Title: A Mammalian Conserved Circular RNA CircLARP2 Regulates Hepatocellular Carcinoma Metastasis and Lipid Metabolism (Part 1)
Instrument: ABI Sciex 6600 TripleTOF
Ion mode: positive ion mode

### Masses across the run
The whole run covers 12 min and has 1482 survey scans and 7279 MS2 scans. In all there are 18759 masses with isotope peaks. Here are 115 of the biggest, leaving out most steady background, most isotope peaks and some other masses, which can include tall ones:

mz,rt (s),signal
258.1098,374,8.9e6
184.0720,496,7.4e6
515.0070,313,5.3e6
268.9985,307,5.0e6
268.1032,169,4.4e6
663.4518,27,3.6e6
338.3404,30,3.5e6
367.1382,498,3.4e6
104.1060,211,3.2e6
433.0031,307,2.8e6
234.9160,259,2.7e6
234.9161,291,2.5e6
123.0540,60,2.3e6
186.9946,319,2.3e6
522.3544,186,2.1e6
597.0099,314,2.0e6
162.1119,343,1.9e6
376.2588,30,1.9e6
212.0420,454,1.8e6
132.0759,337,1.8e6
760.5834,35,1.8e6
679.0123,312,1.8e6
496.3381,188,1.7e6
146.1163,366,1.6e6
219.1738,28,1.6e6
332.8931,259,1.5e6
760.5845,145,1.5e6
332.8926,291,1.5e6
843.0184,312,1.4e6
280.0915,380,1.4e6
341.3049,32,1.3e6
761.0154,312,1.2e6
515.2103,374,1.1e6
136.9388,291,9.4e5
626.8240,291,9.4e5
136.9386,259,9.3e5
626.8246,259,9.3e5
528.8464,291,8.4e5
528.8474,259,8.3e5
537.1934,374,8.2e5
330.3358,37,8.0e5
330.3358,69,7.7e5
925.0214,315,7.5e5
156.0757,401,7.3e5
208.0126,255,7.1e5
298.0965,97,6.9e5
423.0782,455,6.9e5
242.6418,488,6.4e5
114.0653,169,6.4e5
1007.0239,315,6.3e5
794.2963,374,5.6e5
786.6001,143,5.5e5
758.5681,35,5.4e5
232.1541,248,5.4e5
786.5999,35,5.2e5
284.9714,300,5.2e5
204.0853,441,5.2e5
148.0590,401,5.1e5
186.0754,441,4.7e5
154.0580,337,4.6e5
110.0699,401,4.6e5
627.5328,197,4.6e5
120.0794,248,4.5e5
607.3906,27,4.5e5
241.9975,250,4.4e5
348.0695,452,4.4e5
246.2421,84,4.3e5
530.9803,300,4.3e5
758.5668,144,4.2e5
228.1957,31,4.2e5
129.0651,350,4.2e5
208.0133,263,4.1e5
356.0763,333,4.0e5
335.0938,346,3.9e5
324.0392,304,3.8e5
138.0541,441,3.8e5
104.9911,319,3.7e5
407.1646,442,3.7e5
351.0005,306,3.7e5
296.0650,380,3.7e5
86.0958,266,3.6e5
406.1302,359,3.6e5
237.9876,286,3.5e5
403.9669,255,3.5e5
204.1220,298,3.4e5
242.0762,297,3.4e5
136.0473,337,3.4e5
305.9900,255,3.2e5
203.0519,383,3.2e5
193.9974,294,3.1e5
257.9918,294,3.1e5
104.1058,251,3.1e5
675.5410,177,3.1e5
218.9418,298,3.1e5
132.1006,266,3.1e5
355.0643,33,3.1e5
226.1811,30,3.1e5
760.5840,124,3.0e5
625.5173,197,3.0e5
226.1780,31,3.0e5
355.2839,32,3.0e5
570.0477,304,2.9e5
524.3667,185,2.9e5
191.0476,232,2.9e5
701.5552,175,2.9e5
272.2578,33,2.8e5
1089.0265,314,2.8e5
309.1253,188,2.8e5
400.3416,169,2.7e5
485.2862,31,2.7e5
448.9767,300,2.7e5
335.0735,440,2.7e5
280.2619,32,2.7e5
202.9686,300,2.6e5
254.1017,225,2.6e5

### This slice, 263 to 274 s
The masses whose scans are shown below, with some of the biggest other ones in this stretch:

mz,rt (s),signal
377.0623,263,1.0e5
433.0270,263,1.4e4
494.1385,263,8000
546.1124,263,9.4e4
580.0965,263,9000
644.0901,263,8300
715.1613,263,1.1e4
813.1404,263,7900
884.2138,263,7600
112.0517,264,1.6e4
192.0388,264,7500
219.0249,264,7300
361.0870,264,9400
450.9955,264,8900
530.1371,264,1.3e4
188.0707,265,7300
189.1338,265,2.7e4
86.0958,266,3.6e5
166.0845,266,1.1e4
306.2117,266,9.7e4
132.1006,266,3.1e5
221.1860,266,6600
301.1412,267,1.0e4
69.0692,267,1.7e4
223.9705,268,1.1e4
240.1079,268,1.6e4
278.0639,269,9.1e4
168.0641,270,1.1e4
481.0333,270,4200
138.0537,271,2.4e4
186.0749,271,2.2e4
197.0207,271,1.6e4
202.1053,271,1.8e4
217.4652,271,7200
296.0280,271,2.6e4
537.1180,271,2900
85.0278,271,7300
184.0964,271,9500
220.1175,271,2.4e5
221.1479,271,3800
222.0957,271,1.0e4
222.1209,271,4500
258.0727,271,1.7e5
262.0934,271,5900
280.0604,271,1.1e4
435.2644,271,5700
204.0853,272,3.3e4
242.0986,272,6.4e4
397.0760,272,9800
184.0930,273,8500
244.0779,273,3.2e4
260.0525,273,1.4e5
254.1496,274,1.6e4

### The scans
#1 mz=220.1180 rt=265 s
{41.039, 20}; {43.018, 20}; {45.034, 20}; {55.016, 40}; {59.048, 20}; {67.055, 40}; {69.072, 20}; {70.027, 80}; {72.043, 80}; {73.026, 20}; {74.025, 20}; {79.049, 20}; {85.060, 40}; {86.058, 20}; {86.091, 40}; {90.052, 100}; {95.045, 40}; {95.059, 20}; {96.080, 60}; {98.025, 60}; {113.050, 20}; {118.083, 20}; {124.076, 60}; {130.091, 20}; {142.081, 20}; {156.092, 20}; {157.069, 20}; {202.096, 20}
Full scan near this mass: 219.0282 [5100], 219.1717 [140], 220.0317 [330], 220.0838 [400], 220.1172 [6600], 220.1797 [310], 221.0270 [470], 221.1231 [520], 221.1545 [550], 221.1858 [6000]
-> Composition C9H18NO5+; not identified further. This scan alone may not settle the call.

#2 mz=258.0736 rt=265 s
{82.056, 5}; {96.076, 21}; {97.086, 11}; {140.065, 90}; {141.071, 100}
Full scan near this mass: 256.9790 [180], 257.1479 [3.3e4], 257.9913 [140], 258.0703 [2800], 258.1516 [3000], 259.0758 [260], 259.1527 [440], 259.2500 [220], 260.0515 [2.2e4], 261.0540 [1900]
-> Comes out with scan 1, and together they fit one molecule, C9H17NO5, as [M+H]+ there and [M+K]+ here. The ion is then C9H17KNO5+.

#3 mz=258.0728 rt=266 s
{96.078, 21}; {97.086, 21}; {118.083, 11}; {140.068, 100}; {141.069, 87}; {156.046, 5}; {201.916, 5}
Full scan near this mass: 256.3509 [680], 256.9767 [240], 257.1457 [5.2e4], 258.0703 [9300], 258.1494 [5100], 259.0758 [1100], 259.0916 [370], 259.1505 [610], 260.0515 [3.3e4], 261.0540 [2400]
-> Elutes with scan 1, and the two masses fit one molecule, C9H17NO5, as [M+H]+ there and [M+K]+ here. That would make the ion C9H17KNO5+.

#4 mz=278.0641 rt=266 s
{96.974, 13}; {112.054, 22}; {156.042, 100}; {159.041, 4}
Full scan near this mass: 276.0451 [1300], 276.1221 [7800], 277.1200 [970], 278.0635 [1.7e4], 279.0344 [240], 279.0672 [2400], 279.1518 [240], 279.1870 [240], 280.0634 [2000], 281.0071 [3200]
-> [M+K]+ of C9H13N5O3; best candidate, uncertain: Dihydrobiopterin, CC(O)C(O)C1=Nc2c([nH]c(N)nc2=O)NC1. Confidence 0.52. Likely class: Pteridines and derivatives. This ion alone may not settle the call.
Peak formulas, by exact mass: 156.042 C5H11KNO2+ (C4H2N4O lost)

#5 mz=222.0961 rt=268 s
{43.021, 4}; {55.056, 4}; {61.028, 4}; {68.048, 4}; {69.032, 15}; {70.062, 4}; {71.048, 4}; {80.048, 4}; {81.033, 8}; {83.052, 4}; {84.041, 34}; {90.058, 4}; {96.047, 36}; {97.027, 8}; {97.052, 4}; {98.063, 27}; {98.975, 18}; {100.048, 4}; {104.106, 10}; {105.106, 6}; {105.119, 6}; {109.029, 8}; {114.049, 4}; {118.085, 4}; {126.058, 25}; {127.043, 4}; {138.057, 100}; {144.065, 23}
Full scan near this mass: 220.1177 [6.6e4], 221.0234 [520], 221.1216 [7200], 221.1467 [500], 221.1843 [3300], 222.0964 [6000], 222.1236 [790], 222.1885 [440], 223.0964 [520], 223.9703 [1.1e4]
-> Composition C8H16NO6+; not identified further. This scan alone may not settle the call. Some main peaks are unassigned, so the spectrum may be mixed.

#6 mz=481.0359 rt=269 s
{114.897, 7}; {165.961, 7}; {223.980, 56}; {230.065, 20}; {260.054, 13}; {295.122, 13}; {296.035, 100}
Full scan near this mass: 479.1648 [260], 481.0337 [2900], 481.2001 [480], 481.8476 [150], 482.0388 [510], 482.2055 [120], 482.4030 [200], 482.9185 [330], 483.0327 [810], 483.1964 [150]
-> Tentative formulas, best first: C19H17N2O9S2+, score 0.15. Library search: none.

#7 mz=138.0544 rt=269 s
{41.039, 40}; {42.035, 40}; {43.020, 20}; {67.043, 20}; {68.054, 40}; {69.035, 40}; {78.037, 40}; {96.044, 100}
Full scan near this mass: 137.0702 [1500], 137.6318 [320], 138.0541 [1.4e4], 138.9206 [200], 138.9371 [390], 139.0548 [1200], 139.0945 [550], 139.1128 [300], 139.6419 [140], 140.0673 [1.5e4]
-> Composition C7H8NO2+; not identified further. This scan alone may not settle the call. Confidence 0.96.
Peak formulas, by exact mass: 96.044 C5H6NO+ (C2H2O lost); 69.035 C4H5O+ (C3H3NO lost); 41.039 C3H5+ (C4H3NO2 lost)

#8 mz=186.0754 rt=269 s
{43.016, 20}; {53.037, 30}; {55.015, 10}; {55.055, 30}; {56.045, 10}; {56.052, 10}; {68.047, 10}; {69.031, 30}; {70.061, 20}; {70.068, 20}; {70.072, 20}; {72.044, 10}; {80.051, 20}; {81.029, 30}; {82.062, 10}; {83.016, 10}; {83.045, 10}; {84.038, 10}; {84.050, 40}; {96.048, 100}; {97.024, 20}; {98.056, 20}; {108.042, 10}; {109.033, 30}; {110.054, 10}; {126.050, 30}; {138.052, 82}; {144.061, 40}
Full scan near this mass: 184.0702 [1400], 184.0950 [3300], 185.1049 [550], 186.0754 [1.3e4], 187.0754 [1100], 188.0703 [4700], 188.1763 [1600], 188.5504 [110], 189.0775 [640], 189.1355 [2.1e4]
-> Appears at about the same time as scan 5, and the two masses fit one molecule, C8H15NO6, as [M+H]+ there and [M+H-2H2O]+ here. The ion is then C8H12NO4+.

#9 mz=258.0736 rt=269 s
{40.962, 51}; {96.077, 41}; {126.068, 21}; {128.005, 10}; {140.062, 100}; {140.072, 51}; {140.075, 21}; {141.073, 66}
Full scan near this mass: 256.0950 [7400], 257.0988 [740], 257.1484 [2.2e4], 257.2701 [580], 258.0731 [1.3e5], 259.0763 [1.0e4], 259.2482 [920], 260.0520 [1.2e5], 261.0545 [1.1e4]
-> Appears at about the same time as scan 1, and together they fit one molecule, C9H17NO5, as [M+H]+ there and [M+K]+ here. That would make the ion C9H17KNO5+.

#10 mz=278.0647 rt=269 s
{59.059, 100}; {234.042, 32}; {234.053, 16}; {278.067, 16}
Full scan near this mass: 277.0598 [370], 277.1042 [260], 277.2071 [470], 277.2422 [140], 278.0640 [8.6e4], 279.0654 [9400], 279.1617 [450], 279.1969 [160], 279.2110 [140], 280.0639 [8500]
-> Likely Dihydrobiopterin, CC(O)C(O)C1=Nc2c([nH]c(N)nc2=O)NC1 or a close isomer (C9H13N5O3, [M+K]+). This ion alone may not settle the call. Confidence 0.77.
Peak formulas, by exact mass: 278.067 C9H13KN5O3+ (precursor); 59.059 C2H7N2+

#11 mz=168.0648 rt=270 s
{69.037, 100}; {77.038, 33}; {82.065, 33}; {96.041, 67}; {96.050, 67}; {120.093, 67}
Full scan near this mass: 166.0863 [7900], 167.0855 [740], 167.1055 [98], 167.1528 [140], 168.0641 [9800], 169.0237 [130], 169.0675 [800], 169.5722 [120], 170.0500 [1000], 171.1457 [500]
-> Composition C8H10NO3+; not identified further. This scan alone may not settle the call. Some main peaks are unassigned, so the spectrum may be mixed.

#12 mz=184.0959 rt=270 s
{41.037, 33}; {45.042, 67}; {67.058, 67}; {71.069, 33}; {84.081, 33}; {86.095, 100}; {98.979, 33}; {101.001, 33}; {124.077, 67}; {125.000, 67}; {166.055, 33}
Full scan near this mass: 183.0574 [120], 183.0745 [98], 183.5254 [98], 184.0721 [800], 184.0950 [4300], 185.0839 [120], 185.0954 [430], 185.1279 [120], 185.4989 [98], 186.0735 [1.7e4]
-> Best ion formula, uncertain: C9H14NO3+. This ion alone may not settle the call. Some main peaks are unassigned, so the spectrum may be mixed.

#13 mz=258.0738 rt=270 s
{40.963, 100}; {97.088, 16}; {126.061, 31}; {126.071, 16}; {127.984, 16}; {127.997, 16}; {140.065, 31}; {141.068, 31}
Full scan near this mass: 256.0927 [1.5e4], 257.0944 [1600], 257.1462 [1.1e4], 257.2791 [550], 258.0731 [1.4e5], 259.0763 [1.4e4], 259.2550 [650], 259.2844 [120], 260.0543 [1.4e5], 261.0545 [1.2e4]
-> Appears at about the same time as scan 1, and the two masses fit one molecule, C9H17NO5, as [M+H]+ there and [M+K]+ here. That would make the ion C9H17KNO5+.

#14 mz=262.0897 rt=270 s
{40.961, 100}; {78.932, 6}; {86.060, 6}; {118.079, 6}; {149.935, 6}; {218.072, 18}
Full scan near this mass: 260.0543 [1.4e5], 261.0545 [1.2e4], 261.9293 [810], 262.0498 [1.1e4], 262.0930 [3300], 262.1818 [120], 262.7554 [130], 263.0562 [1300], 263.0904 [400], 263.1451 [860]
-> Best ion formula, uncertain: C9H13N5NaO3+. This ion alone may not settle the call. Some main peaks are unassigned, so the spectrum may be mixed.

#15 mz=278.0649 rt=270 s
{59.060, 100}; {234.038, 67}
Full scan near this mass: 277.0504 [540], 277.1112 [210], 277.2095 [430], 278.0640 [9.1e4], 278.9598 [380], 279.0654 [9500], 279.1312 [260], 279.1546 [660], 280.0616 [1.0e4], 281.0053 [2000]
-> Likely Dihydrobiopterin, CC(O)C(O)C1=Nc2c([nH]c(N)nc2=O)NC1 or a close isomer (C9H13N5O3, [M+K]+). This ion alone may not settle the call. Confidence 0.75.
Peak formulas, by exact mass: 234.038 C7H9KN5O2+ (C2H4O lost); 59.060 C2H7N2+

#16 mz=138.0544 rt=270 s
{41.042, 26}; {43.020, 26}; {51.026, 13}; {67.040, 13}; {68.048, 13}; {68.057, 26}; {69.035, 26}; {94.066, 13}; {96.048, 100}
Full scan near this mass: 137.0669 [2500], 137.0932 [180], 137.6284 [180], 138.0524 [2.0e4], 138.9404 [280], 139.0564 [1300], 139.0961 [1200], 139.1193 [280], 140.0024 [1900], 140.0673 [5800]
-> Composition C7H8NO2+; not identified further. This scan alone may not settle the call. Some main peaks are unassigned, so the spectrum may be mixed.

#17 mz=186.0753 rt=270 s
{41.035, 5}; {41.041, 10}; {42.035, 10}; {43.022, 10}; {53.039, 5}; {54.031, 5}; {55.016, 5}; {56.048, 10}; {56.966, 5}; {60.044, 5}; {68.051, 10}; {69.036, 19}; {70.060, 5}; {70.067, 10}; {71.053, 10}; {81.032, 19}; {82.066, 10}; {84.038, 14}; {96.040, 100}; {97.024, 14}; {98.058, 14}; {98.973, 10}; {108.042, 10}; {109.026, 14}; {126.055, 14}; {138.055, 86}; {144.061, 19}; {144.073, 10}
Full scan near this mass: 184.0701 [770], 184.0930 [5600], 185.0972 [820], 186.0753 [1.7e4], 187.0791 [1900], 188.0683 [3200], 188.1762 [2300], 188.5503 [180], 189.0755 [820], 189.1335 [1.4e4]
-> Appears at about the same time as scan 5, and together they fit one molecule, C8H15NO6, as [M+H]+ there and [M+H-2H2O]+ here. That would make the ion C8H12NO4+.

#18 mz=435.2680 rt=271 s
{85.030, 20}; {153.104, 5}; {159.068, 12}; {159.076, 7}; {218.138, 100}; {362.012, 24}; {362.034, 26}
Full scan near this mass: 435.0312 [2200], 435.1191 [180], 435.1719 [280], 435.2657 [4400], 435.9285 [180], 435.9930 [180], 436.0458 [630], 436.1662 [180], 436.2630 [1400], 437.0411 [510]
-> Composition C20H39N2O8+; not identified further. This scan alone may not settle the call. Confidence 0.96.
Peak formulas, by exact mass: 218.138 C10H20NO4+; 159.076 C6H11N2O3+

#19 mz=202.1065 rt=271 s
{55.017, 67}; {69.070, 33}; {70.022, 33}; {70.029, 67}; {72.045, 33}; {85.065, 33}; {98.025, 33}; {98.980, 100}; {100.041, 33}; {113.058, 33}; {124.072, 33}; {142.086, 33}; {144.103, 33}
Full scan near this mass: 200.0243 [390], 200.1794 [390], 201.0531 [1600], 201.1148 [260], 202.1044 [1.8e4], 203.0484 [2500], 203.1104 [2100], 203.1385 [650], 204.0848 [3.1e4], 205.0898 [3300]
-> Composition C9H16NO4+; not identified further. Confidence 0.92.
Peak formulas, by exact mass: 144.103 C7H14NO2+ (C2H2O2 lost); 142.086 C7H12NO2+ (C2H4O2 lost); 98.025 C4H4NO2+ (C5H12O2 lost); 85.065 C5H9O+ (C4H7NO3 lost); 72.045 C3H6NO+ (C6H10O3 lost); 70.029 C3H4NO+ (C6H12O3 lost); 69.070 C5H9+ (C4H7NO4 lost); 55.017 C3H3O+ (C6H13NO3 lost)

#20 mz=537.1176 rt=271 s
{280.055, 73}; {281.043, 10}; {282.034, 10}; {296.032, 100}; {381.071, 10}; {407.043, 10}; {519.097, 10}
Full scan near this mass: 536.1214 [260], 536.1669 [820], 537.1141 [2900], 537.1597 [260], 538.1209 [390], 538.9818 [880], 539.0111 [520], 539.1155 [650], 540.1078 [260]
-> Tentative formulas, best first: C26H26NaO9S+, score 0.10. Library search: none.

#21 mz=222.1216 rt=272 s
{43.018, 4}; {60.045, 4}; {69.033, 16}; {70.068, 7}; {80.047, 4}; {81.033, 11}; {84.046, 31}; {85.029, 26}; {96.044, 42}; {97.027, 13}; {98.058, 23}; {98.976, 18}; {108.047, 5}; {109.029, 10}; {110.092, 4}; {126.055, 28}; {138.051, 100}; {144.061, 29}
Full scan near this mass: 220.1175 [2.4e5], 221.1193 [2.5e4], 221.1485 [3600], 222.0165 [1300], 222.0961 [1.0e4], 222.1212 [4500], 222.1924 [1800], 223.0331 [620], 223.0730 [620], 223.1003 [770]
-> Fragments with one fitting formula: 85.029 C4H5O2+, 84.046 C4H6NO+. No confident formula. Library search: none. The spectrum may be mixed.

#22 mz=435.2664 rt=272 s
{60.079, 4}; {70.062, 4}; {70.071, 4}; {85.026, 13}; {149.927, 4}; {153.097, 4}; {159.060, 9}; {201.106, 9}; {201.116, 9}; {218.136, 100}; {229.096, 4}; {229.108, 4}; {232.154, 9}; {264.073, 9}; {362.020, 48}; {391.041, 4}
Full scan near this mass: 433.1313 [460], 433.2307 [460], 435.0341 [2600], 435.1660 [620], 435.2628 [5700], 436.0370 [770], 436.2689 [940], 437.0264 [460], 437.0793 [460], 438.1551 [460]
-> Composition C20H39N2O8+; not identified further. This scan alone may not settle the call. Some main peaks are unassigned, so the spectrum may be mixed.

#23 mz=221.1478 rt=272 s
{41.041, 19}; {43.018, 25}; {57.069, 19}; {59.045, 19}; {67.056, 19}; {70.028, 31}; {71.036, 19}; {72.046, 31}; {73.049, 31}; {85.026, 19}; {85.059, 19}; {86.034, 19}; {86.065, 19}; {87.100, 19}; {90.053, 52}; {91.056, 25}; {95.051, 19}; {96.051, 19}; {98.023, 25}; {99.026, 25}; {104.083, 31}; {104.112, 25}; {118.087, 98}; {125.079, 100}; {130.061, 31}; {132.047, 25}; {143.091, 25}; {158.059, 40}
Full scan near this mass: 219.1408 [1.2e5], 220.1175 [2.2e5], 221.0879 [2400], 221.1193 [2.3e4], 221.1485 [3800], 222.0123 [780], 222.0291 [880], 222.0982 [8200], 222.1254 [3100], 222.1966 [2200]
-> Fragments with one fitting formula: 90.053 C3H8NO2+, 57.069 C4H9+, 43.018 C2H3O+. No confident formula. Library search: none. The spectrum may be mixed.

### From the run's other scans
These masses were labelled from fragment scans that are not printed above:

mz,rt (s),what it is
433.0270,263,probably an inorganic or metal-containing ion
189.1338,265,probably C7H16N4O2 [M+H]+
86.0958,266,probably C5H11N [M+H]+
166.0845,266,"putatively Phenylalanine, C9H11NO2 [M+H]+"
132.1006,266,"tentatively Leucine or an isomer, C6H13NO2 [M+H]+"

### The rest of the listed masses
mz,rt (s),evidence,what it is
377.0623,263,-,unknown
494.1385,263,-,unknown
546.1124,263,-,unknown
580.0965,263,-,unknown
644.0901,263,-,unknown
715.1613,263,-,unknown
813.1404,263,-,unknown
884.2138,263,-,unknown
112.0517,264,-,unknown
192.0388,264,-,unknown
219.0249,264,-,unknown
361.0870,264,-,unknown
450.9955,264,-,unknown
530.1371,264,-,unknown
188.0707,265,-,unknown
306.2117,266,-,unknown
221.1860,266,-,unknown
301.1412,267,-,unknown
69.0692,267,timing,probably [M+H-NH3]+ of the molecule that gives 86.0958 (C5H11N)
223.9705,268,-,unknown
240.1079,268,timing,probably [M+H]+ of the molecule that gives 278.0639 (likely Dihydrobiopterin or an isomer)
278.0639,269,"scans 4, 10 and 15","likely Dihydrobiopterin or an isomer, C9H13N5O3 [M+K]+"
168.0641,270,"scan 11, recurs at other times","probably C8H10NO3+ (the spectrum may be mixed) (perhaps background, or a peak's tail)"
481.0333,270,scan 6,unknown
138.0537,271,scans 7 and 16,probably C7H8NO2+
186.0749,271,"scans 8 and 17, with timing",probably [M+H-2H2O]+ of the molecule that gives 222.0957 (C8H15NO6)
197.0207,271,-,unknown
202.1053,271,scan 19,C9H16NO4+
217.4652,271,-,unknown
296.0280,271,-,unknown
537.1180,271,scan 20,unknown
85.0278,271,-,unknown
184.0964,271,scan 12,tentatively C9H14NO3+ (the spectrum may be mixed)
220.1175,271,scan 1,"probably C9H18NO5+, which with 242.0986 and 258.0727 fits [M+H]+ of C9H17NO5"
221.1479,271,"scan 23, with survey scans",probably an isotope peak of 219.1408
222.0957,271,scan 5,"probably C8H16NO6+ (the spectrum may be mixed), which with 244.0779, 260.0525, 204.0853 and 186.0749 fits [M+H]+ of C8H15NO6"
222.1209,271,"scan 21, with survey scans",probably an isotope peak of 220.1175
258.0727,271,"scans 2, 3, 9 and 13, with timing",probably [M+K]+ of the molecule that gives 220.1175 (C9H17NO5)
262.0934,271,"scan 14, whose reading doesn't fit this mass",unknown
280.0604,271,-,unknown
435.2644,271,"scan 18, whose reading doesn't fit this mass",unknown
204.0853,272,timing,probably [M+H-H2O]+ of the molecule that gives 222.0957 (C8H15NO6)
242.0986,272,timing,probably [M+Na]+ of the molecule that gives 220.1175 (C9H17NO5)
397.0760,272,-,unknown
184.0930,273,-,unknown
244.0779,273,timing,probably [M+Na]+ of the molecule that gives 222.0957 (C8H15NO6)
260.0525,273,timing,probably [M+K]+ of the molecule that gives 222.0957 (C8H15NO6)
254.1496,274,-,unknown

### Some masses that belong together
- At 266 s, 2 masses probably come from one molecule, C5H11N: 86.0958 [M+H]+ and 69.0692 [M+H-NH3]+.
- At 269 s, 2 masses probably come from one molecule, likely Dihydrobiopterin or an isomer (C9H13N5O3): 278.0639 [M+K]+ and 240.1079 [M+H]+.
- At 271 s, 3 masses probably come from one molecule, C9H17NO5: 220.1175 [M+H]+, 242.0986 [M+Na]+ and 258.0727 [M+K]+.
- At 271 s, 5 masses probably come from one molecule, C8H15NO6: 222.0957 [M+H]+, 244.0779 [M+Na]+, 260.0525 [M+K]+, 204.0853 [M+H-H2O]+ and 186.0749 [M+H-2H2O]+.